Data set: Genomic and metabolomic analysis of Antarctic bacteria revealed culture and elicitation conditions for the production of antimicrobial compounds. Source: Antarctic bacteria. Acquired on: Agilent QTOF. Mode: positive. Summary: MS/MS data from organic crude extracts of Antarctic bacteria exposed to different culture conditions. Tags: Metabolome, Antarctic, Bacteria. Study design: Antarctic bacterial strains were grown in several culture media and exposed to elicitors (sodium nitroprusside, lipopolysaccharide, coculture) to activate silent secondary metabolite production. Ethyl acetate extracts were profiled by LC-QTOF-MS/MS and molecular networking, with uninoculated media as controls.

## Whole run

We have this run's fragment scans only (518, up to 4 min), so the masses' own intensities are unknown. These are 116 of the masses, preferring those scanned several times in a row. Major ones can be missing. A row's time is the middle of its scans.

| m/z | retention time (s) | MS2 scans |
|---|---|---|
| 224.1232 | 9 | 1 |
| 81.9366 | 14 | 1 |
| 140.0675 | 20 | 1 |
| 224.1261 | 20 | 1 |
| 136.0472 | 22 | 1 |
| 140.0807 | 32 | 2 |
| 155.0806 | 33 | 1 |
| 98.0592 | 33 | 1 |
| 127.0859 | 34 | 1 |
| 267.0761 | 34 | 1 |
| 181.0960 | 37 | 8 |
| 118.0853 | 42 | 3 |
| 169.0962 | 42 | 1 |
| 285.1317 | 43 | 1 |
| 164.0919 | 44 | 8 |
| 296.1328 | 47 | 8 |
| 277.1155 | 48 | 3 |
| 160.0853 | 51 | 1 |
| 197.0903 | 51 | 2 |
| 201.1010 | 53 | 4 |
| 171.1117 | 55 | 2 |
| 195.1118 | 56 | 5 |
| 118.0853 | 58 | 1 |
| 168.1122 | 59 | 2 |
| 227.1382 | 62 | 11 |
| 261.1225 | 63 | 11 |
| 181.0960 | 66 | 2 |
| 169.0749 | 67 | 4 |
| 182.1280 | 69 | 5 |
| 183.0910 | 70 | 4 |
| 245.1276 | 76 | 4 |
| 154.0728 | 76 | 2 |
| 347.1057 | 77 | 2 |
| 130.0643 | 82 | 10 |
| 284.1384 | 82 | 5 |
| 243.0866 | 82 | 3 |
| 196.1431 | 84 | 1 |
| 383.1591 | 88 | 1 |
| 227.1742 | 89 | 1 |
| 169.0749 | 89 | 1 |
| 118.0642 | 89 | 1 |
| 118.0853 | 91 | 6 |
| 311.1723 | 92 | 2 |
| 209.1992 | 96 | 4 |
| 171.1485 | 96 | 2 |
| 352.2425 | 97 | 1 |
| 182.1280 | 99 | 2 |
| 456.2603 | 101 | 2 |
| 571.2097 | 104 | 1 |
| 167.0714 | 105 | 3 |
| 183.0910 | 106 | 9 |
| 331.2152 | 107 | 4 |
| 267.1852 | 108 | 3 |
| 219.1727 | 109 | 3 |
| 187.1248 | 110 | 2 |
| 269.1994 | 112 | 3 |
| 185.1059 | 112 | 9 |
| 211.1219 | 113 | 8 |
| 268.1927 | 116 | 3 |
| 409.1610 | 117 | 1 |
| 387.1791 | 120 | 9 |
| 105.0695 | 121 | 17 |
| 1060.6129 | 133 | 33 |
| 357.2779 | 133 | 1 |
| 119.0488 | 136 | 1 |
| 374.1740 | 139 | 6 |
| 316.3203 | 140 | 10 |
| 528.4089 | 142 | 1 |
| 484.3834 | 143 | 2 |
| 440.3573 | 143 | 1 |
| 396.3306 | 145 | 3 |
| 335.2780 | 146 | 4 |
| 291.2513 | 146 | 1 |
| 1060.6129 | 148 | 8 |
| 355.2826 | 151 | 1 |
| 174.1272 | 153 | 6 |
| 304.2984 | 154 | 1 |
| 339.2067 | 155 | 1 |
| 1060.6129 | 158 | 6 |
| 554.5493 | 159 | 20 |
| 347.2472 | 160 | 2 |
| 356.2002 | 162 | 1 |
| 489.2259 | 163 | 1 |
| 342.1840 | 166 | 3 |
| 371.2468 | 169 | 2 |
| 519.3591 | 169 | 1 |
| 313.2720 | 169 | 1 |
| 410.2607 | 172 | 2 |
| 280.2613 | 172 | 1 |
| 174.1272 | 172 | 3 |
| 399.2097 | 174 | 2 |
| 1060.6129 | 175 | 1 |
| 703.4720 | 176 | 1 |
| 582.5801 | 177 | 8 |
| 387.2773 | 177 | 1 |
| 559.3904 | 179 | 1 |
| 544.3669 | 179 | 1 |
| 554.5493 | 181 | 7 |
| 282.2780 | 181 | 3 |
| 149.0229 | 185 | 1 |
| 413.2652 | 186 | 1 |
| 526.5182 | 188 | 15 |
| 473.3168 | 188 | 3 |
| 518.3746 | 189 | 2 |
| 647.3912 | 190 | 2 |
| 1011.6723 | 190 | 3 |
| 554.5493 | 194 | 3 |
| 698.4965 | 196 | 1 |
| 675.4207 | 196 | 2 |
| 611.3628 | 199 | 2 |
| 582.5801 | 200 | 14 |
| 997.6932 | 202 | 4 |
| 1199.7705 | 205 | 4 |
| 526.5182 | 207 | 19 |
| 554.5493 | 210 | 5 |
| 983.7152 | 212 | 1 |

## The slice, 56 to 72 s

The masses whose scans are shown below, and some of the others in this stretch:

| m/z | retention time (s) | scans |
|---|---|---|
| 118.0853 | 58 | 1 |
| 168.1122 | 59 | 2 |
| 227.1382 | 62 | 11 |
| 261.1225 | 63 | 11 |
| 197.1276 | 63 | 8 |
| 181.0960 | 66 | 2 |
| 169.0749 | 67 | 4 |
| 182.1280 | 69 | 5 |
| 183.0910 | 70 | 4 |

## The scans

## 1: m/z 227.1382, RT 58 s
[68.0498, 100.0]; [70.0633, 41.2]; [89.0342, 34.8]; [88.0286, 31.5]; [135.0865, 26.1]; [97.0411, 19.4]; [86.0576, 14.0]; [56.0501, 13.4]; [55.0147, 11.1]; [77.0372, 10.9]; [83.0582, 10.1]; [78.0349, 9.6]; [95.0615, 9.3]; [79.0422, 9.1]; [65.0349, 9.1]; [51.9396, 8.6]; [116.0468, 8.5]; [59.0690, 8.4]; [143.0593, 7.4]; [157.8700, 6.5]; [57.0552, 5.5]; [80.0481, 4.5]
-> Fragment formulas: 89.0342 C2H5N2O2+, 70.0633 C4H8N+, 68.0498 C4H6N+, 56.0501 C3H6N+. Tentative composition C11H19N2O3+.

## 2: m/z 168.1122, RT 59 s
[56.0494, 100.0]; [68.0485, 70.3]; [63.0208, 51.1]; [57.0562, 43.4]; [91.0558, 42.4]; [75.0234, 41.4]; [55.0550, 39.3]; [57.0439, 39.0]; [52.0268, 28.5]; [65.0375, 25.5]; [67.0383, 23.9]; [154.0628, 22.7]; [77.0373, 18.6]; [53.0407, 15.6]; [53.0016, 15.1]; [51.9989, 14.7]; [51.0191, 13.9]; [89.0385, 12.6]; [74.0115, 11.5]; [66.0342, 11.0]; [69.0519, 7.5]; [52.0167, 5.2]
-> Tentative composition C8H14N3O+.
Possible structures for C8H13N3O [M+H]+ (probability): 5-piperidin-4-yl-1,2-dihydropyrazol-3-one, O=c1cc(C2CCNCC2)[nH][nH]1, p=9% | (dicyclopropylmethylideneamino)urea, NC(=O)NN=C(C1CC1)C1CC1, p=5% | something else, p=86%

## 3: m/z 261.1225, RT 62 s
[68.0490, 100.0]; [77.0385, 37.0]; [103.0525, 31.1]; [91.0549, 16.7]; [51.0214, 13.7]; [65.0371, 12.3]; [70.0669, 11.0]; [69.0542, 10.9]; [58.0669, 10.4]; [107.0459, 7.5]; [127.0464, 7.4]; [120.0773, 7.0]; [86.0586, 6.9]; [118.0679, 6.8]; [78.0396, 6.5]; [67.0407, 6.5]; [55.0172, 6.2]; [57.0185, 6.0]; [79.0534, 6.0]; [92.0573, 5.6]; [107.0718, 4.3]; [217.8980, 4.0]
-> Fragments: 103.0525 C8H7+, 91.0549 C7H7+, 77.0385 C6H5+, 68.0490 C4H6N+, 65.0371 C5H5+, 51.0214 C4H3+. [M+H]+ of C14H16N2O3; a weak lead is cyclo(tyrosyl-prolyl), O=C1NC(Cc2ccc(O)cc2)C(=O)N2CCCC12 or something close to it. Likely class: Carboxylic acids and derivatives.

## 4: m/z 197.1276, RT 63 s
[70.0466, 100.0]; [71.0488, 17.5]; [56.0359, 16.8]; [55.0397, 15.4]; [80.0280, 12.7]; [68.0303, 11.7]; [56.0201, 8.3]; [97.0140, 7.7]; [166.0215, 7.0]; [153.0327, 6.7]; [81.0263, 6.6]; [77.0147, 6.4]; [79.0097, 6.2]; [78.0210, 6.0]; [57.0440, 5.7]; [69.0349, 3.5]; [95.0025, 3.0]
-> Tentative composition C10H17N2O2+. This scan alone may not settle the call. Much of the strong signal is not assigned to this ion.

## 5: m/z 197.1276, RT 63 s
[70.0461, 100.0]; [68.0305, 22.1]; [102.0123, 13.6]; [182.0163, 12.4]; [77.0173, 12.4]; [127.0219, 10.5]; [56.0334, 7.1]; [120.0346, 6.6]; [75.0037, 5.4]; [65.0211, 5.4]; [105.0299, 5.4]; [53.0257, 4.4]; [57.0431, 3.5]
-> Tentative composition C10H17N2O2+. This scan alone may not settle the call. Much of the strong signal is not assigned to this ion.

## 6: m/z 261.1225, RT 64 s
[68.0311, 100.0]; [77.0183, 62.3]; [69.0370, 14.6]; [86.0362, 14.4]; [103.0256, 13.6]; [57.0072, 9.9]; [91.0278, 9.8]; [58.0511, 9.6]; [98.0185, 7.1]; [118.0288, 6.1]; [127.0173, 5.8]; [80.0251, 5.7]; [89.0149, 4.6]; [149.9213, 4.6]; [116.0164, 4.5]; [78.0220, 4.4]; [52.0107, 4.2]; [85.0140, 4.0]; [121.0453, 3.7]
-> The ion is C14H17N2O3+. This scan alone may not settle the call. Much of the strong signal is not assigned to this ion.

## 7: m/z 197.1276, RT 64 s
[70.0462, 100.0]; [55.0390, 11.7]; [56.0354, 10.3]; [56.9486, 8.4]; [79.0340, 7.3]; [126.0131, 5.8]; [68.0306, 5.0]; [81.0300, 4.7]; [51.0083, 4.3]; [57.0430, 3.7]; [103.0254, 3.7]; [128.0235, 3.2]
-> Tentative composition C10H17N2O2+. Much of the strong signal is not assigned to this ion.

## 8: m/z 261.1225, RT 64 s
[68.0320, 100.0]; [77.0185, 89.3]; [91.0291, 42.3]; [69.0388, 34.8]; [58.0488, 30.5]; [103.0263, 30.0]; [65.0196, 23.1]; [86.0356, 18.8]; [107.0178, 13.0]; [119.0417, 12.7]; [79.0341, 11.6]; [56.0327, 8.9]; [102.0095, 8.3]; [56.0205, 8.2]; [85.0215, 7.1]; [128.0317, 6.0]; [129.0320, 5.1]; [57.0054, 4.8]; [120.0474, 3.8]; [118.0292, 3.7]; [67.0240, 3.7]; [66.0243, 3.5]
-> The ion is C14H17N2O3+. This scan alone may not settle the call. Much of the strong signal is not assigned to this ion.

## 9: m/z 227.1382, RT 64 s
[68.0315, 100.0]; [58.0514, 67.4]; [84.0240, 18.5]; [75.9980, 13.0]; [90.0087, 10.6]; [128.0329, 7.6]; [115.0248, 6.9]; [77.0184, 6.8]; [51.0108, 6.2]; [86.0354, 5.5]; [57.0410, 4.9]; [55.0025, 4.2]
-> The ion is C11H19N2O3+. This scan alone may not settle the call. Much of the strong signal is not assigned to this ion.

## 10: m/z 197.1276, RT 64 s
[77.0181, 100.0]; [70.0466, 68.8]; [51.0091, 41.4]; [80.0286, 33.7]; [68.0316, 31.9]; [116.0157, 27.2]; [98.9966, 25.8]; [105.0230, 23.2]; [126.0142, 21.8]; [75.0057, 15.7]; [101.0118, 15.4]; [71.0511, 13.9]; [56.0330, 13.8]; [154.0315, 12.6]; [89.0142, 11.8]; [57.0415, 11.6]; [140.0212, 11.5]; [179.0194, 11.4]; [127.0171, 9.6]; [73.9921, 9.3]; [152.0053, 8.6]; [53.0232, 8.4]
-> Tentative composition C10H17N2O2+. This scan alone may not settle the call. Much of the strong signal is not assigned to this ion.

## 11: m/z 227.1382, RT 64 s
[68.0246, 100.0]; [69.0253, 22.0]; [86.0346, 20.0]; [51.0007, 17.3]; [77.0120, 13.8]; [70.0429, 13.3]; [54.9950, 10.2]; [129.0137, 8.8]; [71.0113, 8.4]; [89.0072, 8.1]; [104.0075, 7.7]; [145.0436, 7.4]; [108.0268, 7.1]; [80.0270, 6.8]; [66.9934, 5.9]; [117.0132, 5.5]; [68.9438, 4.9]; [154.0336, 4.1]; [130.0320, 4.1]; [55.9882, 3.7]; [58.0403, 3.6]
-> Ion C11H19N2O3+, likely [M+H]+ of C11H18N2O3; structure open. This scan alone may not settle the call.

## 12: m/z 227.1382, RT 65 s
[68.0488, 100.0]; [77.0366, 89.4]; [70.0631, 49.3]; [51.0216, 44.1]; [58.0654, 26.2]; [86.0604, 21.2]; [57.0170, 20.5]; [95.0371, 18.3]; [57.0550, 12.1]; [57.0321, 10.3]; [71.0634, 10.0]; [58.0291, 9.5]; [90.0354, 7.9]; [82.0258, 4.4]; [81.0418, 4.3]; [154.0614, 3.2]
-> [M+H]+ of C11H18N2O3; a weak lead is cyclo(L-Leu-L-4-Hyp), CC(C)CC1NC(=O)C2CC(O)CN2C1=O or something close to it. Likely class: Carboxylic acids and derivatives. This scan alone may not settle the call.
Possible structures for C11H18N2O3 [M+H]+ (probability): cyclo(L-Leu-L-4-Hyp), CC(C)CC1NC(=O)C2CC(O)CN2C1=O, p=21% | CC(C)CC1NC(=O)C2C(O)CCN2C1=O, p=5% | CCC(C)C1NC(=O)C2CC(O)CN2C1=O, p=4% | CCC(C)C1NC(=O)C2C(O)CCN2C1=O, p=4% | something else, p=66%

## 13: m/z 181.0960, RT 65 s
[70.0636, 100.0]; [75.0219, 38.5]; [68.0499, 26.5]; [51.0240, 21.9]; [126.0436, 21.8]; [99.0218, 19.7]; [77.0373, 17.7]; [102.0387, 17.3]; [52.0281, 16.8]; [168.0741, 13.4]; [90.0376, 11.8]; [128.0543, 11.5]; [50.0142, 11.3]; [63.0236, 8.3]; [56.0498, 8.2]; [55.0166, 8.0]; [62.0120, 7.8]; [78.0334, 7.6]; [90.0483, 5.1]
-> Tentative composition C9H13N2O2+.

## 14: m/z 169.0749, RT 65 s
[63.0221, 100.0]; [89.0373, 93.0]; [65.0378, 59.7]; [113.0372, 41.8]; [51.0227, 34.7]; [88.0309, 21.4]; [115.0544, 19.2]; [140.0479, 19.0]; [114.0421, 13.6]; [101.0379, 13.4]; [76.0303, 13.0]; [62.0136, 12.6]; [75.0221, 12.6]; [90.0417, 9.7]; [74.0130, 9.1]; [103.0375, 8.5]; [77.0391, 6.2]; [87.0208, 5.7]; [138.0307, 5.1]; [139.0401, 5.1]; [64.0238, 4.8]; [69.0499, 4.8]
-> [M+H]+ of C11H8N2; best candidate, uncertain: Norharman, c1ccc2c(c1)[nH]c1cnccc12.
Possible structures for C11H8N2 [M+H]+ (probability): Norharman, c1ccc2c(c1)[nH]c1cnccc12, p=53% | C1=Cc2c[nH]c3cccc(c23)C=N1, p=4% | something else, p=43%

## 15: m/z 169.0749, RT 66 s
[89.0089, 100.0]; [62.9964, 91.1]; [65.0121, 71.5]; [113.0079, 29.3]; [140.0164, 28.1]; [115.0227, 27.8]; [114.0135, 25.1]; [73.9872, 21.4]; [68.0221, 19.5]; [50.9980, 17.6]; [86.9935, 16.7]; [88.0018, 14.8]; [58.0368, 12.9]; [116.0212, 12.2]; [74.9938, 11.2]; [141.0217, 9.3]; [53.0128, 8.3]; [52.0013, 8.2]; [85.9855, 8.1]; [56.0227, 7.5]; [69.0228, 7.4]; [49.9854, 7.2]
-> The ion is C11H9N2+. This scan alone may not settle the call. Much of the strong signal is not assigned to this ion.

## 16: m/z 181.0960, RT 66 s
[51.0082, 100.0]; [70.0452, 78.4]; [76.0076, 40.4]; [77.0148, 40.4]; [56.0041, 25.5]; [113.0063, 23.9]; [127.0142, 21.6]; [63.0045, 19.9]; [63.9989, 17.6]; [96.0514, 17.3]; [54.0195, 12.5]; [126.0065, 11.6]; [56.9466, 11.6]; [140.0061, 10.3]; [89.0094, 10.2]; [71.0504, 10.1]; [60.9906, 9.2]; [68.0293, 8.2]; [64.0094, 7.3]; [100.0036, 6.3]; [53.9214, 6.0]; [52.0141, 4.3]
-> Tentative composition C9H13N2O2+. This scan alone may not settle the call. Much of the strong signal is not assigned to this ion.

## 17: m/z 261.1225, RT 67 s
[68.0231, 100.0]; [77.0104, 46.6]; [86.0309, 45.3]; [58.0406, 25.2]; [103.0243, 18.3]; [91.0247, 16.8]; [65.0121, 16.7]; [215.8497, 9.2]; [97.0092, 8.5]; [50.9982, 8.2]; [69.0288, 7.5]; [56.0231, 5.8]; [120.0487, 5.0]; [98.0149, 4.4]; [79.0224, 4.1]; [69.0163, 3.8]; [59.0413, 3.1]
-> The ion is C14H17N2O3+. Much of the strong signal is not assigned to this ion.

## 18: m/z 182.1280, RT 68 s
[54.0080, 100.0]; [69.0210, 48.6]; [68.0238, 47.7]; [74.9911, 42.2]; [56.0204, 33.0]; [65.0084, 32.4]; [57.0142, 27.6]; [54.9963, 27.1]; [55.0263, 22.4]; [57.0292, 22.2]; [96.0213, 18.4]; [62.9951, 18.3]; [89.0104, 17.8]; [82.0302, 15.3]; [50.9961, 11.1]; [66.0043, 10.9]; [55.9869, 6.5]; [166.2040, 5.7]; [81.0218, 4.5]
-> Tentative composition C9H16N3O+. This scan alone may not settle the call. Much of the strong signal is not assigned to this ion.

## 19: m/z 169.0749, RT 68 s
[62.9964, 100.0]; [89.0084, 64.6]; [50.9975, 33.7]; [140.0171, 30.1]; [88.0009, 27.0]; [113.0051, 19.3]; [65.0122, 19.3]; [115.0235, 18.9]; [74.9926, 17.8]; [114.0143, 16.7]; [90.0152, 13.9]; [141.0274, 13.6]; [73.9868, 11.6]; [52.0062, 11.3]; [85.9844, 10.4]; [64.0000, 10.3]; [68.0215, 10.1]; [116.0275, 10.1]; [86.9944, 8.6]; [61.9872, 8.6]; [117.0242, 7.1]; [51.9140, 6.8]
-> The ion is C11H9N2+. This scan alone may not settle the call. Much of the strong signal is not assigned to this ion.

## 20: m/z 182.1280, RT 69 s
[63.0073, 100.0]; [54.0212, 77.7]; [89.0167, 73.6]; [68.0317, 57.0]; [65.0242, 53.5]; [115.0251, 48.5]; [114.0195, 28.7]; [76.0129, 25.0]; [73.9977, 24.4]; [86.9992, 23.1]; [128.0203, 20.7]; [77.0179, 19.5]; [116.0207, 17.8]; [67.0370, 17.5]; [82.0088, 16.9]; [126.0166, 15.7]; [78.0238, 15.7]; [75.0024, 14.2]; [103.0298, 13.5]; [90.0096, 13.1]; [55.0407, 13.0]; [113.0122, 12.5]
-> Tentative composition C9H16N3O+. This scan alone may not settle the call. Much of the strong signal is not assigned to this ion.

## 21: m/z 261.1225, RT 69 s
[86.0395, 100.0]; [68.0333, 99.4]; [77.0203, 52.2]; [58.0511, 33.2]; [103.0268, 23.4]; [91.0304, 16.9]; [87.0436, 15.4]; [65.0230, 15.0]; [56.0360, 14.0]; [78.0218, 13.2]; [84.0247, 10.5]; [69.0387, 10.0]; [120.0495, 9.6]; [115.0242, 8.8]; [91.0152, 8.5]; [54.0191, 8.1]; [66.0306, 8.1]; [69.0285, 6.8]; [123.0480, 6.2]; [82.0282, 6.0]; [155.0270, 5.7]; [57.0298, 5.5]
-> Tentative composition C14H17N2O3+. This scan alone may not settle the call.

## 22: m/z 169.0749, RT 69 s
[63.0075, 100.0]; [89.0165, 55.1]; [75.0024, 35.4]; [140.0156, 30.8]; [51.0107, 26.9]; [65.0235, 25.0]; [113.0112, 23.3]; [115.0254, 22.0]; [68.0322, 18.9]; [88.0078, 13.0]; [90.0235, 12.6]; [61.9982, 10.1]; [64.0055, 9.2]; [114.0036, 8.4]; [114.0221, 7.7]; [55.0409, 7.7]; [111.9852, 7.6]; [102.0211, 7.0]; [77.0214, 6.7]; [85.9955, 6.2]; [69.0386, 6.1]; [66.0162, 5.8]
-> The ion is C11H9N2+. This scan alone may not settle the call. Much of the strong signal is not assigned to this ion.

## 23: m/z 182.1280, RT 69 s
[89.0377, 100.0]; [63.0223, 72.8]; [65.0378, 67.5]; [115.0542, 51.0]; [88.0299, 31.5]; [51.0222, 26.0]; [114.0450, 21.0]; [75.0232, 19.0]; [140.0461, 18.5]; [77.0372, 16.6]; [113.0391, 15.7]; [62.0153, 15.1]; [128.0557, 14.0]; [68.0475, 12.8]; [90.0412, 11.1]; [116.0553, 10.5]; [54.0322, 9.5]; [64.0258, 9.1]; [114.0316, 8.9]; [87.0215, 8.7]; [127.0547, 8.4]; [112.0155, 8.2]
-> Tentative composition C9H16N3O+.

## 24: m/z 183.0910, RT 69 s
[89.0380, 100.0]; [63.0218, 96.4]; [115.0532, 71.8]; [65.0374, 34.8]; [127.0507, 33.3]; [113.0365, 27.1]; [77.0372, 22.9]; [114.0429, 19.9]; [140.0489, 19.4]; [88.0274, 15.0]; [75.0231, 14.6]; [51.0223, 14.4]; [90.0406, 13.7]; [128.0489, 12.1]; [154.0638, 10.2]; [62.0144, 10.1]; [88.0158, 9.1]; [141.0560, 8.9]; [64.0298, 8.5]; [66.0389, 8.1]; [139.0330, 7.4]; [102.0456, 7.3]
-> [M+H]+ of C12H10N2; best candidate, uncertain: Harman, Cc1nccc2c1[nH]c1ccccc12.
Possible structures for C12H10N2 [M+H]+ (probability): Harman, Cc1nccc2c1[nH]c1ccccc12, p=53% | Marinoquinoline A, Cc1nc2ccccc2c2cc[nH]c12, p=3% | something else, p=44%

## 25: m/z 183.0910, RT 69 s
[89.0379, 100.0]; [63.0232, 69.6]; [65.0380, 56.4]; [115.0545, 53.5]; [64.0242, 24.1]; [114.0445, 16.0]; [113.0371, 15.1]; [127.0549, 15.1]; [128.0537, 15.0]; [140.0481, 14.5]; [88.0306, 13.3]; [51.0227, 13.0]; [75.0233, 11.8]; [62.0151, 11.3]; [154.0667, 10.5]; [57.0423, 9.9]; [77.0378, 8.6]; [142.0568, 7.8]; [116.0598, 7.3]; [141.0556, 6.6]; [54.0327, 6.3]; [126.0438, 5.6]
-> Peaks explained: 89.0379 C7H5+, 65.0380 C5H5+, 63.0232 C5H3+. [M+H]+ of C12H10N2; best candidate, uncertain: Harman, Cc1nccc2c1[nH]c1ccccc12.
Possible structures for C12H10N2 [M+H]+ (probability): Harman, Cc1nccc2c1[nH]c1ccccc12, p=53% | Marinoquinoline A, Cc1nc2ccccc2c2cc[nH]c12, p=3% | something else, p=44%

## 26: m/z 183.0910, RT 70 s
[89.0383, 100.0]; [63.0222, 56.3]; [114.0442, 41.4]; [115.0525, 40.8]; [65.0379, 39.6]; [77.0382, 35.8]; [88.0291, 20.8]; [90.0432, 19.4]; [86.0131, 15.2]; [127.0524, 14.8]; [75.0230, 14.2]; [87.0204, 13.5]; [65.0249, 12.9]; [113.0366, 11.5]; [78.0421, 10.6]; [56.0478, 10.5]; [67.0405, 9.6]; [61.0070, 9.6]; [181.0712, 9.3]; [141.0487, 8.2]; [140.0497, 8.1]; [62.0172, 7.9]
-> [M+H]+ of C12H10N2; best candidate, uncertain: Harman, Cc1nccc2c1[nH]c1ccccc12.
Possible structures for C12H10N2 [M+H]+ (probability): Harman, Cc1nccc2c1[nH]c1ccccc12, p=53% | Marinoquinoline A, Cc1nc2ccccc2c2cc[nH]c12, p=3% | something else, p=44%

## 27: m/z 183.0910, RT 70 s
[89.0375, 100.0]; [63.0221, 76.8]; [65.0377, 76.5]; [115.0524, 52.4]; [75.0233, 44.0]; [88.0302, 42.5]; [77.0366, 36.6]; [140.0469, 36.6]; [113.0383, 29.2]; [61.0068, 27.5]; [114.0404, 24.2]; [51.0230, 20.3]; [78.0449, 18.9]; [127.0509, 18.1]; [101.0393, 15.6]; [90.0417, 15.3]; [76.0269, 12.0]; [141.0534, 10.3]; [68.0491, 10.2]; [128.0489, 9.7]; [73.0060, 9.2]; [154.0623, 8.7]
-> Fragments: 89.0375 C7H5+, 63.0221 C5H3+. [M+H]+ of C12H10N2; best candidate, uncertain: Harman, Cc1nccc2c1[nH]c1ccccc12.
Possible structures for C12H10N2 [M+H]+ (probability): Harman, Cc1nccc2c1[nH]c1ccccc12, p=53% | Marinoquinoline A, Cc1nc2ccccc2c2cc[nH]c12, p=3% | something else, p=44%

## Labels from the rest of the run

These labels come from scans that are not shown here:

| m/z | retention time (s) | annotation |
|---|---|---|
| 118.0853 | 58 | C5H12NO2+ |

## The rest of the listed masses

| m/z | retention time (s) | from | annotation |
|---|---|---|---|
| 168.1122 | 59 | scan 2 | tentatively C8H14N3O+ |
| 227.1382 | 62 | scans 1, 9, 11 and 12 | tentatively cyclo(L-Leu-L-4-Hyp) or an isomer, C11H18N2O3 [M+H]+ |
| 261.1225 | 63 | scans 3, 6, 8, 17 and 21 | tentatively cyclo(tyrosyl-prolyl) or an isomer, C14H16N2O3 [M+H]+ |
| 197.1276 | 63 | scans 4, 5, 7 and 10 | tentatively C10H17N2O2+ (the spectrum may be mixed) |
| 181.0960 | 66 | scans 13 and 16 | tentatively C9H13N2O2+ |
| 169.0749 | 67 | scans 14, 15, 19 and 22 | tentatively Norharman, C11H8N2 [M+H]+ |
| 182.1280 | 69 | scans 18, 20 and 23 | tentatively C9H16N3O+ (the spectrum may be mixed) |
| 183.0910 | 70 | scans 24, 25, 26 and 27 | tentatively Harman, C12H10N2 [M+H]+ |